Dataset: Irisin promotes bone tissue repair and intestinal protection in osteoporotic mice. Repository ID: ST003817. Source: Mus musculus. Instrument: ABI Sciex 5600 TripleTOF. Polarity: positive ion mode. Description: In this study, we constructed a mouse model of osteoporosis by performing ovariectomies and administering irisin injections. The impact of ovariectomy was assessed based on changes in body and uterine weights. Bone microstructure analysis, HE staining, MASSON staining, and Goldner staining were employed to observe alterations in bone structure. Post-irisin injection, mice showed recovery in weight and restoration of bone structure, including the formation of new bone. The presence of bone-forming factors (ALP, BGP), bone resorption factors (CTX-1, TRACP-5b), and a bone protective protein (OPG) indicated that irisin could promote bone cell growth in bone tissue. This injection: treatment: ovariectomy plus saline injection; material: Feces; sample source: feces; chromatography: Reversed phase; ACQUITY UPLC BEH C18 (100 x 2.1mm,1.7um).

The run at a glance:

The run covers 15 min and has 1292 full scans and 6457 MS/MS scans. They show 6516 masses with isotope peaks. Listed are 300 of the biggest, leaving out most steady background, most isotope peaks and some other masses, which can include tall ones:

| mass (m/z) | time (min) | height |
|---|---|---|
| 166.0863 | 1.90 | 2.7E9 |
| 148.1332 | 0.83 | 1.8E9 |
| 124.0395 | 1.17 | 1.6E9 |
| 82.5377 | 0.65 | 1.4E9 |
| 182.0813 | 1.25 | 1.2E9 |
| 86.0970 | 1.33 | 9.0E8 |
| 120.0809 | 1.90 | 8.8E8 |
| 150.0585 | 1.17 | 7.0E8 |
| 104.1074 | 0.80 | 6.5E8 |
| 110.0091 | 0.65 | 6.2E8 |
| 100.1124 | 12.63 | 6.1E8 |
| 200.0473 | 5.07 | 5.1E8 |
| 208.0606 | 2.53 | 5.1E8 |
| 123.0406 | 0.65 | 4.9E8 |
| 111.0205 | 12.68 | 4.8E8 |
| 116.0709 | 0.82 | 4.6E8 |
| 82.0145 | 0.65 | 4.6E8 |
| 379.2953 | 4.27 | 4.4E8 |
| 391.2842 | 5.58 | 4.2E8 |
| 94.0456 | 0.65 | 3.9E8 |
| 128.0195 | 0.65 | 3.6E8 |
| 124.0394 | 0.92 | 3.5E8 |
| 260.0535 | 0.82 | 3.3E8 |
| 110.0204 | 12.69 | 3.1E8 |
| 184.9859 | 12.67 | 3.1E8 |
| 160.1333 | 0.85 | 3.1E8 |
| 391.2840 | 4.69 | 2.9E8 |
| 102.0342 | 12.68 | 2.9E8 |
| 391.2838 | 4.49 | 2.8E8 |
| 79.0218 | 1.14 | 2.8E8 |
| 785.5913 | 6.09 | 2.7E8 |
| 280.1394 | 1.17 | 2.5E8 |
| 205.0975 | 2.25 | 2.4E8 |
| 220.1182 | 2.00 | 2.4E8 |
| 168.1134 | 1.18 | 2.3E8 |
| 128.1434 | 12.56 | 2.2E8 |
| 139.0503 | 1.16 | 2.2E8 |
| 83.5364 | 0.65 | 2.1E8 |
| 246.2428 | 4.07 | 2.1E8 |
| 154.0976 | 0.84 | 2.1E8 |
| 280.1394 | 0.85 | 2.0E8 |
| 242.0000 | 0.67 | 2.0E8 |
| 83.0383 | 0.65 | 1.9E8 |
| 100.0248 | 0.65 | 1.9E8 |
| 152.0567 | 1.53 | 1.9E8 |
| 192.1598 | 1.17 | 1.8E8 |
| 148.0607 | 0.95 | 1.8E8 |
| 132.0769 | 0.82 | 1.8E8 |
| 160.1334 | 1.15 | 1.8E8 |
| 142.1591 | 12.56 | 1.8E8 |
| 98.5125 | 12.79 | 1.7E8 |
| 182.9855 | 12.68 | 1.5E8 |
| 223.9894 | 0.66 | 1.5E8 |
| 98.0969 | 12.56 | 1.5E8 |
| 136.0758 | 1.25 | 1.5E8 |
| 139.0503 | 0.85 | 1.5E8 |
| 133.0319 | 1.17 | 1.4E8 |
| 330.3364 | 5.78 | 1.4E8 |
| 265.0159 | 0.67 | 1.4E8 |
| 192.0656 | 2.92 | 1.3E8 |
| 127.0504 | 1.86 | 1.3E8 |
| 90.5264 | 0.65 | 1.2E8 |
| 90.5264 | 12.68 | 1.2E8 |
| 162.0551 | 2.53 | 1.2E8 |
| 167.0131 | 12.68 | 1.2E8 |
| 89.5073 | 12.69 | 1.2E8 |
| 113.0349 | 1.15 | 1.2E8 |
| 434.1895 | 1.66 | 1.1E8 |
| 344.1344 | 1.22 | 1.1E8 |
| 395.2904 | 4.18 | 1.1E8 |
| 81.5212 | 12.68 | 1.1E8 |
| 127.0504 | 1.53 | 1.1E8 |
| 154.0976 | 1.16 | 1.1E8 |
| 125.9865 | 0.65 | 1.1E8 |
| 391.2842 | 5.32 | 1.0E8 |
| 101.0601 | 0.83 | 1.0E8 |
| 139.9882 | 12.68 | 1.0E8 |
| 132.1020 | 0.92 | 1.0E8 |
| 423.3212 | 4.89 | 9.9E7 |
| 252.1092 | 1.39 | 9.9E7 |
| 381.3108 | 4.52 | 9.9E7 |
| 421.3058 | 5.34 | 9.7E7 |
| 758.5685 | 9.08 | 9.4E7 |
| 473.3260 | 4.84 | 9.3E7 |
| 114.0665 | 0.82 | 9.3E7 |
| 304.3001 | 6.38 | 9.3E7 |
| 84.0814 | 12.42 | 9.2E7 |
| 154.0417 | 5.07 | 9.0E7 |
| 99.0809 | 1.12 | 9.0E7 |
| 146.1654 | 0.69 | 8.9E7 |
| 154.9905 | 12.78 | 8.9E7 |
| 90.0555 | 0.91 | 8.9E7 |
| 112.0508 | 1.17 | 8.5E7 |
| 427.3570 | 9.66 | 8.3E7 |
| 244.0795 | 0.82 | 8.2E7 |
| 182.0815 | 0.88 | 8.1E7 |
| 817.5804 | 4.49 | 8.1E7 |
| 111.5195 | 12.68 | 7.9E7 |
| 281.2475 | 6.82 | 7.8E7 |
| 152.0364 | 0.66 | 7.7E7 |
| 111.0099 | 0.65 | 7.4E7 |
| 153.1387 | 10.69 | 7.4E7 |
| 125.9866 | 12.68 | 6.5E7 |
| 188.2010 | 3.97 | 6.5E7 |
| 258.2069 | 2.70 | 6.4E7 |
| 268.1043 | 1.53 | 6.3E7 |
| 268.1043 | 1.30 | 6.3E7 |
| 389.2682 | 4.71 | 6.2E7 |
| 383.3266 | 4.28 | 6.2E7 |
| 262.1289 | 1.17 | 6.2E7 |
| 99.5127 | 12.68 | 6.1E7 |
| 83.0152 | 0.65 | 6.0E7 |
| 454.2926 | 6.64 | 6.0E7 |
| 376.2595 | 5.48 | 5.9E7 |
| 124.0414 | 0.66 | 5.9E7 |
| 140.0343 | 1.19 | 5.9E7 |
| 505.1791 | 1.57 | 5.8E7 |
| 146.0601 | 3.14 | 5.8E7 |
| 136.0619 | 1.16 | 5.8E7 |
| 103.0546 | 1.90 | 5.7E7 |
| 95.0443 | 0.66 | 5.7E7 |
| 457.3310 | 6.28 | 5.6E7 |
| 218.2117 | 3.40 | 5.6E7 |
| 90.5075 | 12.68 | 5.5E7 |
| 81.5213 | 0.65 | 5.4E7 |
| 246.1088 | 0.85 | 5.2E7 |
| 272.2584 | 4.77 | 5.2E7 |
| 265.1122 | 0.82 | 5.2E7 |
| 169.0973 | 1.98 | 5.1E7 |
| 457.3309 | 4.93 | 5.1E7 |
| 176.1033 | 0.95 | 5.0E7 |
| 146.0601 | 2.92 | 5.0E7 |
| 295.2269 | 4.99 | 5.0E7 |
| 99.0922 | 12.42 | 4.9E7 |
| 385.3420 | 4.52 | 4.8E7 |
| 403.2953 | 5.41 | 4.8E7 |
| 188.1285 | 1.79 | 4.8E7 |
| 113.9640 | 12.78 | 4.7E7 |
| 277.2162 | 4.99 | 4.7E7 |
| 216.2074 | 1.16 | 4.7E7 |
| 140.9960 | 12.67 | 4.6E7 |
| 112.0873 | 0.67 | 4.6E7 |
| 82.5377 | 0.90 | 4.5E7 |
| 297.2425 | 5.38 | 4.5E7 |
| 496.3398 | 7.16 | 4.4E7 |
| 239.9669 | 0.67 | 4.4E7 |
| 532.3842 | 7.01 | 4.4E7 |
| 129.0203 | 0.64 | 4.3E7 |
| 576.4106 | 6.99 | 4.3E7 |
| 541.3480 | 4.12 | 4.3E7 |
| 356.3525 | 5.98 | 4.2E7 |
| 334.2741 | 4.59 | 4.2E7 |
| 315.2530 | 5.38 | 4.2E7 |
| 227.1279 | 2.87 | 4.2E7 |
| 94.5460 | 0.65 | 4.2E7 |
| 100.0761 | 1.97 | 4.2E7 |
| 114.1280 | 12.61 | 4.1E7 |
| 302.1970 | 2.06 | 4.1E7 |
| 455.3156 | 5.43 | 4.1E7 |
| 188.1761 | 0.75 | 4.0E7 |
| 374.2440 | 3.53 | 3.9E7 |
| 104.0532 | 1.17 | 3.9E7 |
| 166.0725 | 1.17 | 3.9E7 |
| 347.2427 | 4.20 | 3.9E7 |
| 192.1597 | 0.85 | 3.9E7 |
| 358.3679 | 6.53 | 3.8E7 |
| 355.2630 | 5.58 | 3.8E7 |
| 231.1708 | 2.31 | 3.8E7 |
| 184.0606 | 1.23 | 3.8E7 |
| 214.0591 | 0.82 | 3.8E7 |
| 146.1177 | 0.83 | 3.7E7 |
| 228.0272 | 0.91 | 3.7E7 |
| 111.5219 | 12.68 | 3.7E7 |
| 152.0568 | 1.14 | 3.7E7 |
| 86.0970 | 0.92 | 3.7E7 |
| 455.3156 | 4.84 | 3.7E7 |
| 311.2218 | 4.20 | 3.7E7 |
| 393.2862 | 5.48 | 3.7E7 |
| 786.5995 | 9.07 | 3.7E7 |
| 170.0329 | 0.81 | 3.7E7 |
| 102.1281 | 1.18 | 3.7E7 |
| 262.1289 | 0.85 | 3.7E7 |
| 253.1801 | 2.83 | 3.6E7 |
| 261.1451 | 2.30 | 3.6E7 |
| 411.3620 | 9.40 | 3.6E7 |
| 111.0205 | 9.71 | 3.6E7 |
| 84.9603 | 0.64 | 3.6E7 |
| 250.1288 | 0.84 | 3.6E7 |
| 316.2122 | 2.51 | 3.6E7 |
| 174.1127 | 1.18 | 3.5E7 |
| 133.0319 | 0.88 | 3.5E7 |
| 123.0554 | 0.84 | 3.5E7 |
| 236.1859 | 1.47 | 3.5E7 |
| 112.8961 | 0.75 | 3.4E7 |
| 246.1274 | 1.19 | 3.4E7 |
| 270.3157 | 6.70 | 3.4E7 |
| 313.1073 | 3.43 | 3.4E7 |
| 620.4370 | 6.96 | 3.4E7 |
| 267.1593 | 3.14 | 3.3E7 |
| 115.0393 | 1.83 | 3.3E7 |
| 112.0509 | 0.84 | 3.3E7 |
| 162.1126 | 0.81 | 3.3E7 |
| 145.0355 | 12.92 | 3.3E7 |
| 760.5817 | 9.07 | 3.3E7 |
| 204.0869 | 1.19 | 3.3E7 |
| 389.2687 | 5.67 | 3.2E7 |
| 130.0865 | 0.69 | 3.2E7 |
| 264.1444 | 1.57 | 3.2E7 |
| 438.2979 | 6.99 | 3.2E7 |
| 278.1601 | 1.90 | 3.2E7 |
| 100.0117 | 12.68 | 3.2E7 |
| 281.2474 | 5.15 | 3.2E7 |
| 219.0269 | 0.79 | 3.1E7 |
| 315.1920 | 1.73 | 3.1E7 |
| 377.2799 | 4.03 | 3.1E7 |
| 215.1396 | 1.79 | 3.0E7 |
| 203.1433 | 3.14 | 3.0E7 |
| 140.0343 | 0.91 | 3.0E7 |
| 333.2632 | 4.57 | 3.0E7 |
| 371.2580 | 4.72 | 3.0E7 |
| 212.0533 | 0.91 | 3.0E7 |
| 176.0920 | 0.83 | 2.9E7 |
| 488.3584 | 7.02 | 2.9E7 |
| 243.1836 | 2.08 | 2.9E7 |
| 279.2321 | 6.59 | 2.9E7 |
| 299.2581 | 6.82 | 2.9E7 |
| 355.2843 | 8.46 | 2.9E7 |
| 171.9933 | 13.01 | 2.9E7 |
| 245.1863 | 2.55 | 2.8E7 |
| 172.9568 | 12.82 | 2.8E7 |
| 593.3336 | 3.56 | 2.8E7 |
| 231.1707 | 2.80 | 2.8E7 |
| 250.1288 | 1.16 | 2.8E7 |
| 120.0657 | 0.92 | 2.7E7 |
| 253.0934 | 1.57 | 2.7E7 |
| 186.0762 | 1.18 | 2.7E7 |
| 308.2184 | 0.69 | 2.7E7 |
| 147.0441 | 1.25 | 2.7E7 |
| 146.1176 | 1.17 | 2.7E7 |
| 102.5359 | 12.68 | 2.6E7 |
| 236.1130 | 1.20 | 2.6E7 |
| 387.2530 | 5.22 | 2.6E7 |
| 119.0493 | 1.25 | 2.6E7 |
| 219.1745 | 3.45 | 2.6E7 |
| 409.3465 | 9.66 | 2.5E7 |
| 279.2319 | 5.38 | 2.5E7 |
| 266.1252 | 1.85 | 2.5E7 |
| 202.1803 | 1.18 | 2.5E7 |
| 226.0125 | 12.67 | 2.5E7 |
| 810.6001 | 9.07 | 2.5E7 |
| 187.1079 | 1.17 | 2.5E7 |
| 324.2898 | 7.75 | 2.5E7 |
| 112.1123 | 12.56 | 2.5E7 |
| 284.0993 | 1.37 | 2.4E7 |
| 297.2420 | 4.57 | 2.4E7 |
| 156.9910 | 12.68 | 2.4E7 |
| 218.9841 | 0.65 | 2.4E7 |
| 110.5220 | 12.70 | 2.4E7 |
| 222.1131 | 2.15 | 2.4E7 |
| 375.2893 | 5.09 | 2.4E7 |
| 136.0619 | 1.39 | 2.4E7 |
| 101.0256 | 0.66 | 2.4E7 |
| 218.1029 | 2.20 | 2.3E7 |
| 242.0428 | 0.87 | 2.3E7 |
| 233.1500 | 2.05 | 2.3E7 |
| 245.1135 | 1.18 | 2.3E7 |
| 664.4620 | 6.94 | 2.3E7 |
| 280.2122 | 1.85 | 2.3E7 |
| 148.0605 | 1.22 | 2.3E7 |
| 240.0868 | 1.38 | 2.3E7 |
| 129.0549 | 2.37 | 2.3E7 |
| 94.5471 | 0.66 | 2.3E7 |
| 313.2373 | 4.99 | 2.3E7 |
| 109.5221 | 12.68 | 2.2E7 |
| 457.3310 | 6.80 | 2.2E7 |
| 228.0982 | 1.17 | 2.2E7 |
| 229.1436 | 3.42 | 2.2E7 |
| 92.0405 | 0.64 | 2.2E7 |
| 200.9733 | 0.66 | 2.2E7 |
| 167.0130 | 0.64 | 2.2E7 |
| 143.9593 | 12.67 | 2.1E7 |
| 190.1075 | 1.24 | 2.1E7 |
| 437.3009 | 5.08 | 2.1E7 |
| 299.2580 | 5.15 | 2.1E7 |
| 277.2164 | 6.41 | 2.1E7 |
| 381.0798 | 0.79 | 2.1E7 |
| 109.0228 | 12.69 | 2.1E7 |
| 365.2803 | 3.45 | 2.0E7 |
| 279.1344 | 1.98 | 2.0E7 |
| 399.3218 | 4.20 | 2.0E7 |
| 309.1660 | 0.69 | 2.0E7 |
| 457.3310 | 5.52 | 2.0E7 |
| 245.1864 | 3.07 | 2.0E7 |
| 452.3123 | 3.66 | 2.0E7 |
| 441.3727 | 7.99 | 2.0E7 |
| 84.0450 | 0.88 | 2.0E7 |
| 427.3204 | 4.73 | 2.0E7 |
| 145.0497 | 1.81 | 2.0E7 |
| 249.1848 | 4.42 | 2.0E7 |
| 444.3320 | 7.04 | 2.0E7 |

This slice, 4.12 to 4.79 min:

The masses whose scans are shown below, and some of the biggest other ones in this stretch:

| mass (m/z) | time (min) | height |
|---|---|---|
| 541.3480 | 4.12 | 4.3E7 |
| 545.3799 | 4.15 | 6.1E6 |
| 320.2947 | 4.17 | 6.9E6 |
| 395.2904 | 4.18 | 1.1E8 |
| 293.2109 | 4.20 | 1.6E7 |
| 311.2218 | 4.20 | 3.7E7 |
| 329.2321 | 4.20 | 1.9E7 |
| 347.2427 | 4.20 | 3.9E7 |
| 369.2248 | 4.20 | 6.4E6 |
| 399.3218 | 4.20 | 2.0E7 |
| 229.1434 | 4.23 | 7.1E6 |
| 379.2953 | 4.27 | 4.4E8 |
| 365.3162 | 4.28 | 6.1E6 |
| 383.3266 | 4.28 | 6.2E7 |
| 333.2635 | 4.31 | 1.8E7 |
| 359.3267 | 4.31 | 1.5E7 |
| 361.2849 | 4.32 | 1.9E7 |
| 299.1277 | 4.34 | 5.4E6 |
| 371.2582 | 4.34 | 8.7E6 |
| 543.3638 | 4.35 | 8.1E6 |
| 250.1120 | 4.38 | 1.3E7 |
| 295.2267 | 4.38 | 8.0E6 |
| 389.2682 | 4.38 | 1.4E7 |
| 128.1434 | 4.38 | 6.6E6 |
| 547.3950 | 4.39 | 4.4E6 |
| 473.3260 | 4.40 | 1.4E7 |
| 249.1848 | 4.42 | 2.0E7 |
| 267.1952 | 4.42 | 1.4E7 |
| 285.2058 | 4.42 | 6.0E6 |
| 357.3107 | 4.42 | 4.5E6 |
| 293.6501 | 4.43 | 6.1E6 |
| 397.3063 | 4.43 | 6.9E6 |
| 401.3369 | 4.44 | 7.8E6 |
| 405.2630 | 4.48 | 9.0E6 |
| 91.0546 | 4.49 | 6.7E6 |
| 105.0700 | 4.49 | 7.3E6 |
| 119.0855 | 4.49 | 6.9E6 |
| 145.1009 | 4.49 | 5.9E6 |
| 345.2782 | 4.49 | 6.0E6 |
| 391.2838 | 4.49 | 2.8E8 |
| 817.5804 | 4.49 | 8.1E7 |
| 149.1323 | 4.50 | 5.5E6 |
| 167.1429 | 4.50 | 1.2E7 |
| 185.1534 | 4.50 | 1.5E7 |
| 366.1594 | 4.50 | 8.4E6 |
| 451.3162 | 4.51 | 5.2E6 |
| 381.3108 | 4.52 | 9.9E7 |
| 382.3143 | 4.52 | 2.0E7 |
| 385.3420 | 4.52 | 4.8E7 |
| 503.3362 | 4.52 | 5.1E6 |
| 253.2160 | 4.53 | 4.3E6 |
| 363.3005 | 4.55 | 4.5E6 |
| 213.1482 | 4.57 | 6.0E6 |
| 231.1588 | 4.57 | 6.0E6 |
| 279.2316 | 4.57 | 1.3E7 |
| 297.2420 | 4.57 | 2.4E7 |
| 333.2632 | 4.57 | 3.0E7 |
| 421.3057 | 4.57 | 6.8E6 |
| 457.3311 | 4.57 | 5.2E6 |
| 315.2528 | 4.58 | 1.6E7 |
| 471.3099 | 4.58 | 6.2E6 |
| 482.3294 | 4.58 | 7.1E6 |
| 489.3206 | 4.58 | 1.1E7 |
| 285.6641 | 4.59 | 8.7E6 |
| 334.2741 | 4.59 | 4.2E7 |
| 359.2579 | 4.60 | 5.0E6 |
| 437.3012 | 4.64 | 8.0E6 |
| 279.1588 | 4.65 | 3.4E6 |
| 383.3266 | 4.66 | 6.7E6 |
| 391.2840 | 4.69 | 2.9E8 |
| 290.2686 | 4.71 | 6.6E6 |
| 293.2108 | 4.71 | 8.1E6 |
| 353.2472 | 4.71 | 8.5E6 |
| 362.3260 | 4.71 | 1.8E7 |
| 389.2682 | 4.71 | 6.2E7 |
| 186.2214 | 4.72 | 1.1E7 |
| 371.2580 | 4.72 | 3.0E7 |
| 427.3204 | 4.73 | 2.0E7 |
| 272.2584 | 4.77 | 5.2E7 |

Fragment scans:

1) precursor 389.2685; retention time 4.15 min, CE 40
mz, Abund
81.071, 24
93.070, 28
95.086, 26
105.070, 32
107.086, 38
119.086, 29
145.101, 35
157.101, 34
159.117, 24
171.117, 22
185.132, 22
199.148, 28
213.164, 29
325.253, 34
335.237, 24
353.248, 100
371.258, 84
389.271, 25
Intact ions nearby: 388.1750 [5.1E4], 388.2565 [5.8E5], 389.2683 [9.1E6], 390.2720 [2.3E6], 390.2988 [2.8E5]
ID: The ion is C24H37O4+.
Peaks:
  81.071 = C6H9+
  93.070 = C7H9+
  95.086 = C7H11+
  105.070 = C8H9+
  107.086 = C8H11+
  119.086 = C9H11+
  145.101 = C11H13+
  157.101 = C12H13+
  159.117 = C12H15+
  171.117 = C13H15+
  199.148 = C15H19+ (C9H18O4 lost)
  213.164 = C16H21+ (C8H16O4 lost)
  325.253 = C23H33O+ (CH2O2 + H2O lost)
  335.237 = C24H31O+ (3 H2O lost)
  353.248 = C24H33O2+ (2 H2O lost)
  371.258 = C24H35O3+ (H2O lost)
  389.271 = C24H37O4+ precursor

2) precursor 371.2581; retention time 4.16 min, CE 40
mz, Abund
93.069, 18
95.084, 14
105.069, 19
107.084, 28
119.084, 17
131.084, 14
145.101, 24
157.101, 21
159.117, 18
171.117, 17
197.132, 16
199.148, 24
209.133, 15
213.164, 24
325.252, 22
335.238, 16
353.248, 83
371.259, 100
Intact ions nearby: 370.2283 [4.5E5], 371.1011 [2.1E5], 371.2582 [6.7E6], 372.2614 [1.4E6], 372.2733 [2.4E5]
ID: Likely formula C24H38O5 ([M+H-2H2O]+, ion C24H35O3+).
Peaks:
  145.101 = C11H13+
  157.101 = C12H13+
  159.117 = C12H15+
  171.117 = C13H15+
  209.133 = C16H17+ (C8H18O3 lost)
  213.164 = C16H21+ (C8H14O3 lost)
  335.238 = C24H31O+ (2 H2O lost)
  353.248 = C24H33O2+ (H2O lost)
  371.259 = C24H35O3+ precursor
Structure candidates for C24H38O5 [M+H-2H2O]+, most likely first:
  3-alpha-7-beta-12-keto, CC(CCC(=O)O)C1CCC2C3C(O)CC4CC(O)CCC4(C)C3CC(=O)C12C 0.20
  CC(CCC(=O)O)C1CC(O)C2=C3CCC4CC(O)CCC4(C)C3CC(O)C21C 0.04
  7-Ketodeoxycholic acid, CC(CCC(=O)O)C1CCC2C3C(=O)CC4CC(O)CCC4(C)C3CC(O)C12C 0.03
  something else 0.73

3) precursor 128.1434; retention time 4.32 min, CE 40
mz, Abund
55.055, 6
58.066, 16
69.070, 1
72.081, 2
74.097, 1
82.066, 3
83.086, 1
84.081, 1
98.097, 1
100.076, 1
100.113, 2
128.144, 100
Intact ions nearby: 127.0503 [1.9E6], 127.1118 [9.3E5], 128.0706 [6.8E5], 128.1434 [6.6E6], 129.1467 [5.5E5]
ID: The ion is C8H18N+.
Peaks:
  55.055 = C4H7+ (C4H11N lost)
  58.066 = C3H8N+ (C5H10 lost)
  69.070 = C5H9+ (C3H9N lost)
  72.081 = C4H10N+ (C4H8 lost)
  74.097 = C4H12N+ (C4H6 lost)
  83.086 = C6H11+ (C2H7N lost)
  84.081 = C5H10N+ (C3H8 lost)
  98.097 = C6H12N+ (C2H6 lost)
  100.113 = C6H14N+ (C2H4 lost)
  128.144 = C8H18N+ precursor

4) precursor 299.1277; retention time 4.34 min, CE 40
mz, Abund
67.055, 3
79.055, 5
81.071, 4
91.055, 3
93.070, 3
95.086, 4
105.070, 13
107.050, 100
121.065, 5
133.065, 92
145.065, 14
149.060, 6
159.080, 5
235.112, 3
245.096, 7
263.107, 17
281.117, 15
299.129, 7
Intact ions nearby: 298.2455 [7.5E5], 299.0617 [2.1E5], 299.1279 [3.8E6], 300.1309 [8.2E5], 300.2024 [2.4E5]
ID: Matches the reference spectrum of Enterolactone. Formula C18H18O4, ion [M+H]+, structure O=C1OCC(Cc2cccc(O)c2)C1Cc1cccc(O)c1.
Peaks:
  79.055 = C6H7+
  105.070 = C8H9+ (C10H10O4 lost)
  107.050 = C7H7O+ (*Cc1cccc(O)c1)
  121.065 = C8H9O+ (C10H10O3 lost)
  133.065 = C9H9O+ (C9H10O3 lost)
  145.065 = C10H9O+ (C8H10O3 lost)
  149.060 = C9H9O2+ (C9H10O2 lost)
  159.080 = C11H11O+ (C7H8O3 lost)
  235.112 = C17H15O+ (CH2O2 + H2O lost)
  245.096 = C18H13O+ (3 H2O lost)
  263.107 = C18H15O2+ (2 H2O lost)
  281.117 = C18H17O3+ (H2O lost)
  299.129 = C18H19O4+ precursor

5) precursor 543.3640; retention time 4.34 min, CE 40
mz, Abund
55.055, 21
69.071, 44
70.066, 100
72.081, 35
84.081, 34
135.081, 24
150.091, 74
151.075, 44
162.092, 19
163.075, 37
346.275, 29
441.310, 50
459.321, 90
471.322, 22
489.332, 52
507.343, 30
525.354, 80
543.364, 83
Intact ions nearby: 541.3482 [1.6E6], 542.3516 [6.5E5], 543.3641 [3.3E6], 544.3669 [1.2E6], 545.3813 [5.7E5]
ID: Tentative composition C28H51N2O8+.
Peaks:
  55.055 = C4H7+
  69.071 = C5H9+
  70.066 = C4H8N+
  72.081 = C4H10N+
  84.081 = C5H10N+
  135.081 = C9H11O+
  150.091 = C9H12NO+
  151.075 = C9H11O2+
  162.092 = C10H12NO+
  163.075 = C10H11O2+
  346.275 = C22H36NO2+ (C6H15NO6 lost)
  441.310 = C24H43NO6+•
  471.322 = C28H43N2O4+
  489.332 = C28H45N2O5+ (3 H2O lost)
  507.343 = C28H47N2O6+ (2 H2O lost)
  525.354 = C28H49N2O7+ (H2O lost)
  543.364 = C28H51N2O8+ precursor

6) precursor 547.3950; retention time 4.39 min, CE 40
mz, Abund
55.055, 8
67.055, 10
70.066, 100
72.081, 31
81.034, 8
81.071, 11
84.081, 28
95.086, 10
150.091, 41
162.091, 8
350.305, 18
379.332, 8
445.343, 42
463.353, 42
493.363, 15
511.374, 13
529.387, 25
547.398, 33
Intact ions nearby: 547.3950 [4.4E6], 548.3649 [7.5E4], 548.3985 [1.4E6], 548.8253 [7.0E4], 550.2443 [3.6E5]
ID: Losses from the precursor: H2O to 529.387. Small ions: 95.086 C7H11+, 84.081 C5H10N+, 81.071 C6H9+, 81.034 C5H5O+, 72.081 C4H10N+, 70.066 C4H8N+, 67.055 C5H7+, 55.055 C4H7+. Possible markers: 84.081 (lysine or pipecolate immonium), 70.066 (proline immonium).

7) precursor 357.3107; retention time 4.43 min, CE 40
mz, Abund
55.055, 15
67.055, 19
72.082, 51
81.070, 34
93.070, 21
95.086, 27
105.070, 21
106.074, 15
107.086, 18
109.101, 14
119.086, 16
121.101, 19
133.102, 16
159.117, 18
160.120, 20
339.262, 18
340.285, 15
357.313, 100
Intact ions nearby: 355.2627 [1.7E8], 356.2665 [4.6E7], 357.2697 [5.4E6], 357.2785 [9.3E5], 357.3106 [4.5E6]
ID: Tentative composition C20H41N2O3+. The call may need more than this one scan. The spectrum may be mixed.
Peaks:
  55.055 = C4H7+
  67.055 = C5H7+
  72.082 = C4H10N+
  81.070 = C6H9+
  93.070 = C7H9+
  95.086 = C7H11+
  105.070 = C8H9+
  107.086 = C8H11+
  109.101 = C8H13+
  119.086 = C9H11+
  121.101 = C9H13+
  133.102 = C10H13+
  159.117 = C12H15+
  340.285 = C20H38NO3+ (NH3 lost)
  357.313 = C20H41N2O3+ precursor
Structure candidates for C20H40N2O3 [M+H]+, most likely first:
  N6-myristoyl lysine, CCCCCCCCCCCCCC(=O)NCCCCC(N)C(=O)O 0.11
  Lys-C14:0, CCCCCCCCCCCCCC(=O)NC(CCCCN)C(=O)O 0.03
  something else 0.86

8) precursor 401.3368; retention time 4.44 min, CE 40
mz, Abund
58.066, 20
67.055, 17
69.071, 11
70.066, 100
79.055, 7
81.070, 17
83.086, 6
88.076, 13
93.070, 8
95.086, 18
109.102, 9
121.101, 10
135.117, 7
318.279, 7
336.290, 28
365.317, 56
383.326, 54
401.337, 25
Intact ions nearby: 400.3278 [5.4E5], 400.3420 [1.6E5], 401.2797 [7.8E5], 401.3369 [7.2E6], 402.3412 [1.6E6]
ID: Likely formula C22H44N2O4 ([M+H]+, ion C22H45N2O4+).
Peaks:
  58.066 = C3H8N+
  67.055 = C5H7+
  69.071 = C5H9+
  70.066 = C4H8N+
  79.055 = C6H7+
  81.070 = C6H9+
  83.086 = C6H11+
  88.076 = C4H10NO+
  93.070 = C7H9+
  95.086 = C7H11+
  109.102 = C8H13+
  121.101 = C9H13+
  135.117 = C10H15+
  336.290 = C21H38NO2+
  365.317 = C22H41N2O2+ (2 H2O lost)
  401.337 = C22H45N2O4+ precursor

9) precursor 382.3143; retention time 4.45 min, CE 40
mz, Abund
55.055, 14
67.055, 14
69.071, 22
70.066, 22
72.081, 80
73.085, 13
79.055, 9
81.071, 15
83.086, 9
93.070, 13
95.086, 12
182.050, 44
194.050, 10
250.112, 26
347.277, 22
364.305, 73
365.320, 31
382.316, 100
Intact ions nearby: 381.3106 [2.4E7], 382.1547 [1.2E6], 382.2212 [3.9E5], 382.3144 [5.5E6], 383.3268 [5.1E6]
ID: Losses from the precursor: H2O to 364.305, H2O + NH3 to 347.277. Small ions: 95.086 C7H11+, 93.070 C7H9+, 83.086 C6H11+, 81.071 C6H9+, 79.055 C6H7+, 72.081 C4H10N+, 70.066 C4H8N+, 69.071 C5H9+, 67.055 C5H7+. Possible markers: 70.066 (proline immonium).

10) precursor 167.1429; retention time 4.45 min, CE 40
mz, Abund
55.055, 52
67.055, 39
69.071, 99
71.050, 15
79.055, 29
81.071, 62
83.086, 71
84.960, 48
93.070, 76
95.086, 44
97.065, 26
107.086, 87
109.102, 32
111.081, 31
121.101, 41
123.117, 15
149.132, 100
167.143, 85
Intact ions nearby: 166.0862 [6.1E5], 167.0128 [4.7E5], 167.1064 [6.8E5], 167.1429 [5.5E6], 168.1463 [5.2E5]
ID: The ion is C11H19O+.
Peaks:
  55.055 = C4H7+ (C7H12O lost)
  67.055 = C5H7+ (C6H12O lost)
  69.071 = C5H9+ (C6H10O lost)
  71.050 = C4H7O+ (C7H12 lost)
  79.055 = C6H7+ (C5H12O lost)
  81.071 = C6H9+ (C5H10O lost)
  83.086 = C6H11+ (C5H8O lost)
  93.070 = C7H9+ (C4H10O lost)
  95.086 = C7H11+ (C4H8O lost)
  97.065 = C6H9O+ (C5H10 lost)
  107.086 = C8H11+ (C3H8O lost)
  109.102 = C8H13+ (C3H6O lost)
  111.081 = C7H11O+ (C4H8 lost)
  121.101 = C9H13+ (C2H6O lost)
  123.117 = C9H15+ (C2H4O lost)
  149.132 = C11H17+ (H2O lost)
  167.143 = C11H19O+ precursor

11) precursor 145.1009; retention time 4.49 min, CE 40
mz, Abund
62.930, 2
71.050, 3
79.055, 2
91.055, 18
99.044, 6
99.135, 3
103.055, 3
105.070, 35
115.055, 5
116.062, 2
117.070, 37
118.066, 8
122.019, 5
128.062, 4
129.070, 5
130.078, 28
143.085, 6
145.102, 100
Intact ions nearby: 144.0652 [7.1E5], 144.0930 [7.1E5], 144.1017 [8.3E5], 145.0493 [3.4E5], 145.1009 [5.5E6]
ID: The ion is C11H13+. May be an in-source fragment.
Peaks:
  79.055 = C6H7+ (C5H6 lost)
  91.055 = C7H7+ (C4H6 lost)
  103.055 = C8H7+ (C3H6 lost)
  105.070 = C8H9+ (C3H4 lost)
  115.055 = C9H7+ (C2H6 lost)
  117.070 = C9H9+ (C2H4 lost)
  129.070 = C10H9+ (CH4 lost)
  130.078 = C10H10+•
  145.102 = C11H13+ precursor

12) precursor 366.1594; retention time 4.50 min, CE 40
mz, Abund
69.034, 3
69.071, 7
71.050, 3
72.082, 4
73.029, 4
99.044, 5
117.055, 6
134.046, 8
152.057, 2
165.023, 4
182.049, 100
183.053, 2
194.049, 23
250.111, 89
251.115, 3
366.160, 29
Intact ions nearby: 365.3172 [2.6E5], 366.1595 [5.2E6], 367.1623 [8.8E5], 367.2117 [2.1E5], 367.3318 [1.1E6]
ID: Likely formula C16H23N5O3S ([M+H]+, ion C16H24N5O3S+).
Peaks:
  69.071 = C5H9+
  73.029 = C3H5O2+
  99.044 = C5H7O2+
  117.055 = C5H9O3+
  134.046 = C5H4N5+
  165.023 = C6H5N4S+
  182.049 = C6H8N5S+ (C10H16O3 lost)
  366.160 = C16H24N5O3S+ precursor
Structure candidates for C16H23N5O3S [M+H]+, most likely first:
  CSc1nc(NCC=C(C)C)c2ncn(C3CC(O)C(CO)O3)c2n1 (in silico) 0.19
  something else 0.81

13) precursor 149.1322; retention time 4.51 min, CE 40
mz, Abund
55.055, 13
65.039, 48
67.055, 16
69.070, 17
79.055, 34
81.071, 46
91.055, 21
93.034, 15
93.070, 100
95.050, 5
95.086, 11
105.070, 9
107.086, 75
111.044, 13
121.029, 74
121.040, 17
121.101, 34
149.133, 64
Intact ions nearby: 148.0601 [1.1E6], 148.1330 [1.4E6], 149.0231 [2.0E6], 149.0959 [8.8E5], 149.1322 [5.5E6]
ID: Appears at about the same time as scan 10, whose fragments include this mass, so it may be a piece broken off in the ion source. Without that clue: The ion is C11H17+.
Peaks:
  55.055 = C4H7+ (C7H10 lost)
  65.039 = C5H5+ (C6H12 lost)
  67.055 = C5H7+ (C6H10 lost)
  69.070 = C5H9+ (C6H8 lost)
  79.055 = C6H7+ (C5H10 lost)
  81.071 = C6H9+ (C5H8 lost)
  91.055 = C7H7+ (C4H10 lost)
  93.070 = C7H9+ (C4H8 lost)
  95.086 = C7H11+ (C4H6 lost)
  105.070 = C8H9+ (C3H8 lost)
  107.086 = C8H11+ (C3H6 lost)
  121.101 = C9H13+ (C2H4 lost)
  149.133 = C11H17+ precursor

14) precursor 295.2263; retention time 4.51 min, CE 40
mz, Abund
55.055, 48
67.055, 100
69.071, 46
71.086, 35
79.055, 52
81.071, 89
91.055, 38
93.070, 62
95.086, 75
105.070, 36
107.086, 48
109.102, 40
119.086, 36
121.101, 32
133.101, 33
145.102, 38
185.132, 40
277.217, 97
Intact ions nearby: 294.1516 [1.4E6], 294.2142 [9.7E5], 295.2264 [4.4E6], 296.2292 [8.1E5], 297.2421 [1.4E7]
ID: The ion is C18H31O3+.
Peaks:
  55.055 = C4H7+
  67.055 = C5H7+
  69.071 = C5H9+
  71.086 = C5H11+
  79.055 = C6H7+
  81.071 = C6H9+
  91.055 = C7H7+
  93.070 = C7H9+
  95.086 = C7H11+
  105.070 = C8H9+ (C10H22O3 lost)
  107.086 = C8H11+ (C10H20O3 lost)
  109.102 = C8H13+ (C10H18O3 lost)
  119.086 = C9H11+ (C9H20O3 lost)
  121.101 = C9H13+ (C9H18O3 lost)
  133.101 = C10H13+ (C8H18O3 lost)
  145.102 = C11H13+
  277.217 = C18H29O2+ (H2O lost)

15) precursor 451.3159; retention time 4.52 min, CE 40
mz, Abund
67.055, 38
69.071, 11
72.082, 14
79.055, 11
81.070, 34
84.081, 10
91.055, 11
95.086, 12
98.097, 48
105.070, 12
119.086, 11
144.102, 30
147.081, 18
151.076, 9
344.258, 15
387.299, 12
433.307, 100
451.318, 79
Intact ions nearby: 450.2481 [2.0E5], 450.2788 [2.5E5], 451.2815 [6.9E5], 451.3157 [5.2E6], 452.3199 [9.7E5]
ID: Ion C25H43N2O5+; neutral C25H42N2O5, RDBE 6; structure open.
Peaks:
  67.055 = C5H7+
  69.071 = C5H9+
  72.082 = C4H10N+
  79.055 = C6H7+
  81.070 = C6H9+
  84.081 = C5H10N+
  91.055 = C7H7+
  95.086 = C7H11+
  98.097 = C6H12N+
  105.070 = C8H9+
  119.086 = C9H11+
  144.102 = C7H14NO2+
  147.081 = C10H11O+
  151.076 = C9H11O2+
  433.307 = C25H41N2O4+ (H2O lost)
  451.318 = C25H43N2O5+ precursor

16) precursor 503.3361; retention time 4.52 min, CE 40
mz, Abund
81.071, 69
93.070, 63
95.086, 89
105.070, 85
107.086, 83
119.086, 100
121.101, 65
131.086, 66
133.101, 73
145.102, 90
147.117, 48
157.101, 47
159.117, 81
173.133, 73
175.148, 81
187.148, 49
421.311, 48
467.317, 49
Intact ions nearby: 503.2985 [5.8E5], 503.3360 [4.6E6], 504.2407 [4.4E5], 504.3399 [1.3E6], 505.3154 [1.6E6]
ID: The ion is C30H47O6+.
Peaks:
  81.071 = C6H9+
  93.070 = C7H9+
  95.086 = C7H11+
  105.070 = C8H9+
  107.086 = C8H11+
  119.086 = C9H11+
  121.101 = C9H13+
  131.086 = C10H11+
  133.101 = C10H13+
  145.102 = C11H13+
  147.117 = C11H15+
  157.101 = C12H13+
  159.117 = C12H15+
  173.133 = C13H17+
  175.148 = C13H19+
  187.148 = C14H19+
  421.311 = C29H41O2+
  467.317 = C30H43O4+ (2 H2O lost)

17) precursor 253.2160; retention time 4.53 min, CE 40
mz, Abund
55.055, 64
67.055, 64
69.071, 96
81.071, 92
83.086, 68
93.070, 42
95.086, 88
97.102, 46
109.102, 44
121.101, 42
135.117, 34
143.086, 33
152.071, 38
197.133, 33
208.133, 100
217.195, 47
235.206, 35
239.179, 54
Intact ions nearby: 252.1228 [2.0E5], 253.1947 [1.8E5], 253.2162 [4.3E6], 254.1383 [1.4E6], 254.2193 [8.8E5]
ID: The ion is C16H29O2+. Likely class: Fatty Acyls.
Peaks:
  55.055 = C4H7+ (C12H22O2 lost)
  67.055 = C5H7+ (C11H22O2 lost)
  69.071 = C5H9+ (C11H20O2 lost)
  81.071 = C6H9+ (C10H20O2 lost)
  83.086 = C6H11+ (C10H18O2 lost)
  93.070 = C7H9+ (C9H20O2 lost)
  95.086 = C7H11+ (C9H18O2 lost)
  97.102 = C7H13+ (C9H16O2 lost)
  109.102 = C8H13+ (C8H16O2 lost)
  121.101 = C9H13+ (C7H16O2 lost)
  135.117 = C10H15+ (C6H14O2 lost)
  217.195 = C16H25+ (2 H2O lost)
  235.206 = C16H27O+ (H2O lost)

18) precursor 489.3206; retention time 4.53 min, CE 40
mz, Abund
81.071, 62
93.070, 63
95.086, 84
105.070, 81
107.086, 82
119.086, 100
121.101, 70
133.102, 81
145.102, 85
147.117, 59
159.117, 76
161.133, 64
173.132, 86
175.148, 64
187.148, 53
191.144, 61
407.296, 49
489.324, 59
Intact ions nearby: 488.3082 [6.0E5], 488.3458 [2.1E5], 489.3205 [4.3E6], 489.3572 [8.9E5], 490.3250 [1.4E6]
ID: The ion is C29H45O6+.
Peaks:
  81.071 = C6H9+
  93.070 = C7H9+
  95.086 = C7H11+
  105.070 = C8H9+
  107.086 = C8H11+
  119.086 = C9H11+
  121.101 = C9H13+
  133.102 = C10H13+
  145.102 = C11H13+
  147.117 = C11H15+
  159.117 = C12H15+
  161.133 = C12H17+
  173.132 = C13H17+
  175.148 = C13H19+
  187.148 = C14H19+
  191.144 = C13H19O+
  407.296 = C28H39O2+
  489.324 = C29H45O6+ precursor
Structure candidates for C29H44O6 [M+H]+, most likely first:
  CC1(C)CCC2(C(=O)O)CCC3=C(CCC4C3(C)CCC3C4(C)CC(O)C(O)C3(C)C(=O)O)C2C1 0.21
  something else 0.79

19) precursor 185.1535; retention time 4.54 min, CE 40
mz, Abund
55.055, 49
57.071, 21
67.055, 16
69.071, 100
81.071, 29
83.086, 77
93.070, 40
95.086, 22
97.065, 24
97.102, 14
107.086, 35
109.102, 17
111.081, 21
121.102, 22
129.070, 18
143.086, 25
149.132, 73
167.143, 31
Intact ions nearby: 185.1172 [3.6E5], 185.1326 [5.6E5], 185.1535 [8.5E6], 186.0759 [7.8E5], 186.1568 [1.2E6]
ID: Likely delta-Undecalactone, CCCCCCC1CCCC(=O)O1 or a close isomer (C11H20O2, [M+H]+).
Peaks:
  55.055 = C4H7+ (C7H14O2 lost)
  57.071 = C4H9+ (C7H12O2 lost)
  67.055 = C5H7+ (C6H14O2 lost)
  69.071 = C5H9+ (C6H12O2 lost)
  81.071 = C6H9+ (C5H12O2 lost)
  83.086 = C6H11+ (C5H10O2 lost)
  93.070 = C7H9+
  95.086 = C7H11+ (C4H10O2 lost)
  97.065 = C6H9O+ (C5H12O lost)
  97.102 = C7H13+ (C4H8O2 lost)
  107.086 = C8H11+
  109.102 = C8H13+ (C3H8O2 lost)
  111.081 = C7H11O+ (C4H10O lost)
  121.102 = C9H13+
  149.132 = C11H17+ (2 H2O lost)
  167.143 = C11H19O+ (H2O lost)
Structure candidates, most likely first:
  delta-Undecalactone, CCCCCCC1CCCC(=O)O1 as [M+H]+ 0.31
  11-hydroxyundecanoic acid, O=C(O)CCCCCCCCCCO as [M+H-H2O]+ 0.06
  CCCCCCC1(C)CCC(=O)O1 as [M+H]+ 0.04
  something else 0.59

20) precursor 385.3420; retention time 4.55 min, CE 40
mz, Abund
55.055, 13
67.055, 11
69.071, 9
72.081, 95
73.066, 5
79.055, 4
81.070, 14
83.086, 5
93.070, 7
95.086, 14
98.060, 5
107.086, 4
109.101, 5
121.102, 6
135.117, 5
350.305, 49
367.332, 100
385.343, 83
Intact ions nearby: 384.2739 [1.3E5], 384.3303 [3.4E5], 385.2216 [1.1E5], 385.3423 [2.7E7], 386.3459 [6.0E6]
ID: Likely formula C22H44N2O3 ([M+H]+, ion C22H45N2O3+).
Peaks:
  55.055 = C4H7+
  67.055 = C5H7+
  69.071 = C5H9+
  72.081 = C4H10N+
  73.066 = C4H9O+
  81.070 = C6H9+
  83.086 = C6H11+
  93.070 = C7H9+
  95.086 = C7H11+
  98.060 = C5H8NO+
  107.086 = C8H11+
  109.101 = C8H13+
  121.102 = C9H13+
  135.117 = C10H15+
  367.332 = C22H43N2O2+ (H2O lost)
  385.343 = C22H45N2O3+ precursor

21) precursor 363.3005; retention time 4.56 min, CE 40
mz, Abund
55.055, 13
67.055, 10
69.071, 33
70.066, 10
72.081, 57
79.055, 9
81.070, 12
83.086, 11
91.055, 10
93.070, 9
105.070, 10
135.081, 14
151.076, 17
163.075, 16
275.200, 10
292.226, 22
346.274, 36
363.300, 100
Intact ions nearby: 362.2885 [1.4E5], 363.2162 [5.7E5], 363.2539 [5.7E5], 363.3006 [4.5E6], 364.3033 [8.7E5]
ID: Tentative composition C22H39N2O2+.
Peaks:
  55.055 = C4H7+
  67.055 = C5H7+
  69.071 = C5H9+
  70.066 = C4H8N+
  72.081 = C4H10N+
  79.055 = C6H7+
  81.070 = C6H9+
  83.086 = C6H11+
  91.055 = C7H7+
  93.070 = C7H9+
  105.070 = C8H9+
  135.081 = C9H11O+
  151.076 = C9H11O2+
  163.075 = C10H11O2+
  346.274 = C22H36NO2+ (NH3 lost)
  363.300 = C22H39N2O2+ precursor

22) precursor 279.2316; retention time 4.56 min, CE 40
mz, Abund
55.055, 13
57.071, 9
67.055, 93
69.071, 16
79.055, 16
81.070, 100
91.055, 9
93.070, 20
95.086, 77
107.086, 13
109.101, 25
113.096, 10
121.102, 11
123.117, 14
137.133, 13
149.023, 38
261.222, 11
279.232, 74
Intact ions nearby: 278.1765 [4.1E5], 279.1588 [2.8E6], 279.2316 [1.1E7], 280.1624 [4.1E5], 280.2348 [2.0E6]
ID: The ion is C18H31O2+.
Peaks:
  55.055 = C4H7+
  57.071 = C4H9+
  67.055 = C5H7+
  69.071 = C5H9+
  79.055 = C6H7+
  81.070 = C6H9+ (C12H22O2 lost)
  91.055 = C7H7+ (C11H24O2 lost)
  93.070 = C7H9+ (C11H22O2 lost)
  95.086 = C7H11+ (C11H20O2 lost)
  107.086 = C8H11+ (C10H20O2 lost)
  109.101 = C8H13+ (C10H18O2 lost)
  113.096 = C7H13O+ (C11H18O lost)
  121.102 = C9H13+ (C9H18O2 lost)
  123.117 = C9H15+ (C9H16O2 lost)
  137.133 = C10H17+ (C8H14O2 lost)
  261.222 = C18H29O+ (H2O lost)
  279.232 = C18H31O2+ precursor

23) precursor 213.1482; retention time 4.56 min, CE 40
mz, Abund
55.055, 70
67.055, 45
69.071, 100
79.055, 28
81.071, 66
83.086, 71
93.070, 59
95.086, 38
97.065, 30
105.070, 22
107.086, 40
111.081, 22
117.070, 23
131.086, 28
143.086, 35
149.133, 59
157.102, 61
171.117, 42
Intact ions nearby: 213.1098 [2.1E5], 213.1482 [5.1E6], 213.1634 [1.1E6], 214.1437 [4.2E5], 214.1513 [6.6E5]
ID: The ion is C12H21O3+.
Peaks:
  55.055 = C4H7+ (C8H14O3 lost)
  67.055 = C5H7+ (C7H14O3 lost)
  69.071 = C5H9+ (C7H12O3 lost)
  79.055 = C6H7+ (C6H14O3 lost)
  81.071 = C6H9+ (C6H12O3 lost)
  83.086 = C6H11+ (C6H10O3 lost)
  93.070 = C7H9+ (C5H12O3 lost)
  95.086 = C7H11+ (C5H10O3 lost)
  97.065 = C6H9O+ (C6H12O2 lost)
  105.070 = C8H9+
  107.086 = C8H11+ (C4H10O3 lost)
  111.081 = C7H11O+ (C5H10O2 lost)
  117.070 = C9H9+
  131.086 = C10H11+
  143.086 = C11H11+
  149.133 = C11H17+ (CH2O2 + H2O lost)

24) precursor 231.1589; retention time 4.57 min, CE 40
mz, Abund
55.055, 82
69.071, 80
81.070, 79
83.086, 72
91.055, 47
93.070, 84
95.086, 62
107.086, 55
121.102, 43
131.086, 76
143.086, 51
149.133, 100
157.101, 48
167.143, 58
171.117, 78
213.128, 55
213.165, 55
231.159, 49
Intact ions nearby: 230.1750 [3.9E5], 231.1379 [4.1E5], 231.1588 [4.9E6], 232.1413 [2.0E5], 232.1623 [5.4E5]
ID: Losses from the precursor: CH2O2 + H2O to 167.143. Small ions: 95.086 C7H11+, 83.086 C6H11+, 81.070 C6H9+, 69.071 C5H9+, 55.055 C4H7+.

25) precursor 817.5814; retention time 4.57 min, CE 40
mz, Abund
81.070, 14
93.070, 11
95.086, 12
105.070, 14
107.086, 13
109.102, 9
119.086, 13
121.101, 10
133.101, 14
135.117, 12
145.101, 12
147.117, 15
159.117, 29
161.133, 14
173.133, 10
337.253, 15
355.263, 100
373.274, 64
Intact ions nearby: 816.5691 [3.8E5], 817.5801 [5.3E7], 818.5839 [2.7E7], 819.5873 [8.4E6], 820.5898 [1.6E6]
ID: The ion is C48H81O10+.
Peaks:
  81.070 = C6H9+
  93.070 = C7H9+
  95.086 = C7H11+
  105.070 = C8H9+
  107.086 = C8H11+
  109.102 = C8H13+
  119.086 = C9H11+
  121.101 = C9H13+
  133.101 = C10H13+
  135.117 = C10H15+
  145.101 = C11H13+
  147.117 = C11H15+
  159.117 = C12H15+
  161.133 = C12H17+
  173.133 = C13H17+
  337.253 = C24H33O+
  373.274 = C24H37O3+

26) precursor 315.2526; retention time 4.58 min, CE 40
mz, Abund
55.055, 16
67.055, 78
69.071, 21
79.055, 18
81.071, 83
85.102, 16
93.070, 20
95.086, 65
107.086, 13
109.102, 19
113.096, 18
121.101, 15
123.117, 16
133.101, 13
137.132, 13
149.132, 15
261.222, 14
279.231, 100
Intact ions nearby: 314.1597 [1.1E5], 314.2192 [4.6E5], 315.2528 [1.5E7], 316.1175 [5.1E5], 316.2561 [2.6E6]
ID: The ion is C18H35O4+.
Peaks:
  55.055 = C4H7+
  67.055 = C5H7+
  69.071 = C5H9+
  79.055 = C6H7+
  81.071 = C6H9+
  85.102 = C6H13+
  93.070 = C7H9+
  95.086 = C7H11+
  107.086 = C8H11+
  109.102 = C8H13+
  113.096 = C7H13O+
  121.101 = C9H13+
  123.117 = C9H15+ (C9H20O4 lost)
  133.101 = C10H13+
  137.132 = C10H17+ (C8H18O4 lost)
  149.132 = C11H17+
  261.222 = C18H29O+ (3 H2O lost)

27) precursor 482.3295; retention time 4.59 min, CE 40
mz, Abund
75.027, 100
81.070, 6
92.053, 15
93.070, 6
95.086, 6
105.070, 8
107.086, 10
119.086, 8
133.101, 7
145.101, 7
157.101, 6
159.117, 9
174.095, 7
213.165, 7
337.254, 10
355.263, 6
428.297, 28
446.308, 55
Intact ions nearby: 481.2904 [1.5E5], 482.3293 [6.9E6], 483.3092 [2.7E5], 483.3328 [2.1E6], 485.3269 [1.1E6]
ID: Likely formula C27H47NO4S ([M+H]+, ion C27H48NO4S+).
Peaks:
  75.027 = C3H7S+
  81.070 = C6H9+
  92.053 = C3H10NS+
  93.070 = C7H9+
  95.086 = C7H11+
  105.070 = C8H9+
  107.086 = C8H11+
  119.086 = C9H11+
  133.101 = C10H13+
  145.101 = C11H13+
  157.101 = C12H13+
  159.117 = C12H15+
  174.095 = C8H16NOS+
  213.165 = C16H21+
  337.254 = C24H33O+
Structure candidates for C27H47NO4S [M+H]+, most likely first:
  CSCCNC(=O)CCC(C)C1CCC2C3C(O)CC4CC(O)CCC4(C)C3CC(O)C12C 0.45
  CSCCNC(=O)CCC(C)C1CCC2C3C(O)C(O)C4CC(O)CCC4(C)C3CCC12C 0.14
  CSCCNC(=O)CCC(C)C1C(O)CC2C3C(O)CC4CC(O)CCC4(C)C3CCC21C (in silico) 0.03
  something else 0.38

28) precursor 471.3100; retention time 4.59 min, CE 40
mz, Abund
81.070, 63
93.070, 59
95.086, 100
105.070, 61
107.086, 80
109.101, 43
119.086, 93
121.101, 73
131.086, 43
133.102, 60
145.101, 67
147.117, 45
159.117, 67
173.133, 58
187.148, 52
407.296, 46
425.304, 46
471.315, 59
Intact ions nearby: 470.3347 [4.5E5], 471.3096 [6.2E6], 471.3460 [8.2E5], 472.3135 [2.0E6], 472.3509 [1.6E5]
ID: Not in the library, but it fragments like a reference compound (CC1(C(=O)O)CCC2(C)CCC3(C)C(=C2C1)CC(=O)C1C2(C)CCC(=O)C(C)(C)C2CCC13C) offset by +1.9793 = +O -CH2. Formula C29H42O5, [M+H]+. Treat the relationship as a lead only.
Peaks:
  81.070 = C6H9+
  93.070 = C7H9+
  95.086 = C7H11+
  105.070 = C8H9+
  107.086 = C8H11+
  109.101 = C8H13+
  119.086 = C9H11+
  121.101 = C9H13+
  131.086 = C10H11+
  133.102 = C10H13+
  145.101 = C11H13+
  147.117 = C11H15+
  159.117 = C12H15+
  173.133 = C13H17+
  187.148 = C14H19+
  471.315 = C29H43O5+ precursor

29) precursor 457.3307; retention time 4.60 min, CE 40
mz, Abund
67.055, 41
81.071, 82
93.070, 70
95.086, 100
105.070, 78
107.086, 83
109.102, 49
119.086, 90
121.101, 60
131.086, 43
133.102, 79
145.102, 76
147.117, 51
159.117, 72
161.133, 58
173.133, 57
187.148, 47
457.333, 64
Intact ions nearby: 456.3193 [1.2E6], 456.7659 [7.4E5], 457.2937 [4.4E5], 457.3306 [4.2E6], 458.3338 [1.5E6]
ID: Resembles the [M+H-H2O]+ spectrum of Asiatic Acid (CC1CCC2(C(=O)O)CCC3(C)C(=CCC4C5(C)CC(O)C(O)C(C)(CO)C5CCC43C)C2C1C, m/z 471.3469); the precursor differs by -CH2. Ion formula C29H45O4+. The scaffold is a hypothesis.
Peaks:
  67.055 = C5H7+
  81.071 = C6H9+
  93.070 = C7H9+
  95.086 = C7H11+
  105.070 = C8H9+
  107.086 = C8H11+
  109.102 = C8H13+
  119.086 = C9H11+
  121.101 = C9H13+
  131.086 = C10H11+
  133.102 = C10H13+
  145.102 = C11H13+
  147.117 = C11H15+
  159.117 = C12H15+
  161.133 = C12H17+
  173.133 = C13H17+
  187.148 = C14H19+
  457.333 = C29H45O4+ precursor

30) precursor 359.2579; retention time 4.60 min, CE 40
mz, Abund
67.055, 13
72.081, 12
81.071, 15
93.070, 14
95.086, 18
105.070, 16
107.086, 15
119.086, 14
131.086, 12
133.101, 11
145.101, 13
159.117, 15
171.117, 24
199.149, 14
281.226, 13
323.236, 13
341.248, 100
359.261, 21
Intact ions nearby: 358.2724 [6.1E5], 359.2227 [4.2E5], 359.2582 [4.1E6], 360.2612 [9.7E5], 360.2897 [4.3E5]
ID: The ion is C23H35O3+.
Peaks:
  67.055 = C5H7+
  81.071 = C6H9+
  93.070 = C7H9+
  95.086 = C7H11+
  105.070 = C8H9+
  107.086 = C8H11+
  119.086 = C9H11+
  131.086 = C10H11+
  133.101 = C10H13+
  145.101 = C11H13+
  159.117 = C12H15+
  171.117 = C13H15+ (C10H20O3 lost)
  199.149 = C15H19+ (C8H16O3 lost)
  281.226 = C21H29+ (C2H6O3 lost)
  341.248 = C23H33O2+ (H2O lost)
  359.261 = C23H35O3+ precursor

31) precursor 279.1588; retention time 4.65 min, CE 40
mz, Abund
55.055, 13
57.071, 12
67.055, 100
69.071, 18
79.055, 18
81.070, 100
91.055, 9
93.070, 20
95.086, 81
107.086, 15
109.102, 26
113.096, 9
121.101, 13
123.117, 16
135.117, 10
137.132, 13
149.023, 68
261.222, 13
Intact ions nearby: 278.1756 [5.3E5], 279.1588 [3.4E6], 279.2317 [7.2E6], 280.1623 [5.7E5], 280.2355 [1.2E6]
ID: Likely formula C16H22O4 ([M+H]+, ion C16H23O4+).
Peaks:
  55.055 = C4H7+
  57.071 = C4H9+
  67.055 = C5H7+
  69.071 = C5H9+
  79.055 = C6H7+
  81.070 = C6H9+ (C10H14O4 lost)
  91.055 = C7H7+ (C9H16O4 lost)
  93.070 = C7H9+ (C9H14O4 lost)
  95.086 = C7H11+ (C9H12O4 lost)
  107.086 = C8H11+ (C8H12O4 lost)
  109.102 = C8H13+ (C8H10O4 lost)
  113.096 = C7H13O+ (C9H10O3 lost)
  121.101 = C9H13+ (C7H10O4 lost)
  123.117 = C9H15+ (C7H8O4 lost)
  135.117 = C10H15+ (C6H8O4 lost)
  137.132 = C10H17+ (C6H6O4 lost)
  149.023 = C8H5O3+ (C8H18O lost)

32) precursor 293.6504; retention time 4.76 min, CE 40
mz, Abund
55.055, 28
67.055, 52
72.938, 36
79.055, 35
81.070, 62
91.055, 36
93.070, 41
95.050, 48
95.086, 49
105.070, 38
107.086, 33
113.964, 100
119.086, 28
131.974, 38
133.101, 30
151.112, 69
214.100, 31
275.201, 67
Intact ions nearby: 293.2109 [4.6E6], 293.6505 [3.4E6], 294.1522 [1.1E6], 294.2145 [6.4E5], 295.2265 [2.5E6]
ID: Small ions: 93.070 C7H9+, 91.055 C7H7+, 81.070 C6H9+, 79.055 C6H7+, 67.055 C5H7+, 55.055 C4H7+. Possible markers: 91.055 (benzyl or tropylium). The spectrum may be mixed.

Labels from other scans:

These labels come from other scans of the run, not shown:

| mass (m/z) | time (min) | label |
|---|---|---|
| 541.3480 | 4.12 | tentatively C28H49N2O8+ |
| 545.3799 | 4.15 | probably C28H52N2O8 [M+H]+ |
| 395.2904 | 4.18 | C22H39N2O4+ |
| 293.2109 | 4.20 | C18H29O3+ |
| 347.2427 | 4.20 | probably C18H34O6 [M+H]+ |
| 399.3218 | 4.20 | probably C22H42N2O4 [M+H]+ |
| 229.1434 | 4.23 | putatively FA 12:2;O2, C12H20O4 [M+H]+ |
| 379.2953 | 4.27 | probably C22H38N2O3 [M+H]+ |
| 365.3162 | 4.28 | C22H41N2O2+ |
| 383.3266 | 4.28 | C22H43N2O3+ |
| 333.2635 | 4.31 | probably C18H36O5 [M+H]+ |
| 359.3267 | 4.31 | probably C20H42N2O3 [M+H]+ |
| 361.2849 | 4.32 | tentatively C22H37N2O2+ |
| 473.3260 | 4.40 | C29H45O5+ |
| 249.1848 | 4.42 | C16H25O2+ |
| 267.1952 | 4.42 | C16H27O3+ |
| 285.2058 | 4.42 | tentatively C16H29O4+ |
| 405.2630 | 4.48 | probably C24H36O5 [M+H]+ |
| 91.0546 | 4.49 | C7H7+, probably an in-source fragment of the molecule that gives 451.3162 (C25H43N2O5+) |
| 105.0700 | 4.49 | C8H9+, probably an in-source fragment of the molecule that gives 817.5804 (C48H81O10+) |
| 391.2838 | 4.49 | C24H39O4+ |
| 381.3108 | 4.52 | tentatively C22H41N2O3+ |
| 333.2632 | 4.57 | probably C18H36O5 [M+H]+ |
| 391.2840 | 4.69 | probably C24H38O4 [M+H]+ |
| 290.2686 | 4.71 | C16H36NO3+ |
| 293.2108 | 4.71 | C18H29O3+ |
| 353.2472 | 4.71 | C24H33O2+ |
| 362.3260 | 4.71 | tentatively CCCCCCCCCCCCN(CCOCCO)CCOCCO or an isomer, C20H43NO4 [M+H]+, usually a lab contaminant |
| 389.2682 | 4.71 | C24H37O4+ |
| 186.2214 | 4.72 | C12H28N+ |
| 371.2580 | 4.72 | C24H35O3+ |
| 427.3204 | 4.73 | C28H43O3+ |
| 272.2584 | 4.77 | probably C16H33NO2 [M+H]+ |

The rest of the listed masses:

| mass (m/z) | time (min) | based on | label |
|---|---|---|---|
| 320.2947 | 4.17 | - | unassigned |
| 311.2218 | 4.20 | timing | probably [M+H-2H2O]+ of the molecule that gives 347.2427 (C18H34O6) |
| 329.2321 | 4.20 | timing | probably [M+H-H2O]+ of the molecule that gives 347.2427 (C18H34O6) |
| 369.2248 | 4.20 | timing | probably [M+Na]+ of the molecule that gives 347.2427 (C18H34O6) |
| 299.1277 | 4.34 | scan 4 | putatively Enterolactone, C18H18O4 [M+H]+ |
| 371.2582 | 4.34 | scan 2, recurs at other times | probably C24H38O5 [M+H-2H2O]+ (perhaps background, or a peak's tail) |
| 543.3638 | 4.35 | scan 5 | tentatively C28H51N2O8+ |
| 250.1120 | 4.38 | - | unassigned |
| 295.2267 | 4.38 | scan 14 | C18H31O3+ |
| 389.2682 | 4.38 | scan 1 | C24H37O4+ |
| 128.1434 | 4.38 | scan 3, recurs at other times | C8H18N+ (perhaps background, or a peak's tail) |
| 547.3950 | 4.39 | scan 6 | unassigned |
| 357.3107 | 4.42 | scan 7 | tentatively C20H41N2O3+ (the spectrum may be mixed) |
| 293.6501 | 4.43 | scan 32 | unassigned |
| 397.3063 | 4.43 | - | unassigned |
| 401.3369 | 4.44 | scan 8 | probably C22H44N2O4 [M+H]+ |
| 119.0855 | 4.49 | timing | probably an in-source fragment of the molecule that gives 817.5804 (C48H81O10+) |
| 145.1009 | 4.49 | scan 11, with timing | C11H13+, probably an in-source fragment of the molecule that gives 817.5804 (C48H81O10+) |
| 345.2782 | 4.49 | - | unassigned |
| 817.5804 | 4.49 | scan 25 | C48H81O10+ |
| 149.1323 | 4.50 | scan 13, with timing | probably [M+H-2H2O]+ of the molecule that gives 185.1534 (likely delta-Undecalactone or an isomer) |
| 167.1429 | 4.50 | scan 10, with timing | probably [M+H-H2O]+ of the molecule that gives 185.1534 (likely delta-Undecalactone or an isomer) |
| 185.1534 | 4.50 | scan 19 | likely delta-Undecalactone or an isomer, C11H20O2 [M+H]+ |
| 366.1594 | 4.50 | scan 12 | probably C16H23N5O3S [M+H]+ |
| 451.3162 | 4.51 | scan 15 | C25H43N2O5+ |
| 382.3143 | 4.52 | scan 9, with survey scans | probably an isotope peak of 381.3108 |
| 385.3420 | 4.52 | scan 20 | probably C22H44N2O3 [M+H]+ |
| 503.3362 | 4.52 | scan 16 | C30H47O6+ |
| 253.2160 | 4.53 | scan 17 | C16H29O2+ |
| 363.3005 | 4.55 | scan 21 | tentatively C22H39N2O2+ |
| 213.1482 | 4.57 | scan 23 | C12H21O3+ |
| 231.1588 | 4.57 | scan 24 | unassigned |
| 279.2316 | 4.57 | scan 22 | C18H31O2+ |
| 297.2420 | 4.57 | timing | probably [M+H-2H2O]+ of the molecule that gives 333.2632 (C18H36O5) |
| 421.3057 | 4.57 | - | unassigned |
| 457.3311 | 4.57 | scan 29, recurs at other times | C29H45O4+ (perhaps background, or a peak's tail) |
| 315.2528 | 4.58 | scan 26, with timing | probably [M+H-H2O]+ of the molecule that gives 333.2632 (C18H36O5) |
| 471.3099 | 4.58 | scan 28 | probably C29H42O5 [M+H]+ |
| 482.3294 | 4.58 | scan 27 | probably C27H47NO4S [M+H]+ |
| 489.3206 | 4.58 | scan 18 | C29H45O6+ |
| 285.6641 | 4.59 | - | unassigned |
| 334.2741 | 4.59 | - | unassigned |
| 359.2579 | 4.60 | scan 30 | C23H35O3+ |
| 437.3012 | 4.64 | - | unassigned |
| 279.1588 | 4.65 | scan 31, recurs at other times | probably C16H22O4 [M+H]+ (perhaps background, or a peak's tail) |
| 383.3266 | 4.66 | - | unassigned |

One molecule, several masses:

- At 4.20 min, 4 masses probably come from one molecule, C18H34O6: 347.2427 [M+H]+, 369.2248 [M+Na]+, 329.2321 [M+H-H2O]+ and 311.2218 [M+H-2H2O]+.
- At 4.50 min, 3 masses probably come from one molecule, likely delta-Undecalactone or an isomer (C11H20O2): 185.1534 [M+H]+, 167.1429 [M+H-H2O]+ and 149.1323 [M+H-2H2O]+.
- At 4.57 min, 3 masses probably come from one molecule, C18H36O5: 333.2632 [M+H]+, 315.2528 [M+H-H2O]+ and 297.2420 [M+H-2H2O]+.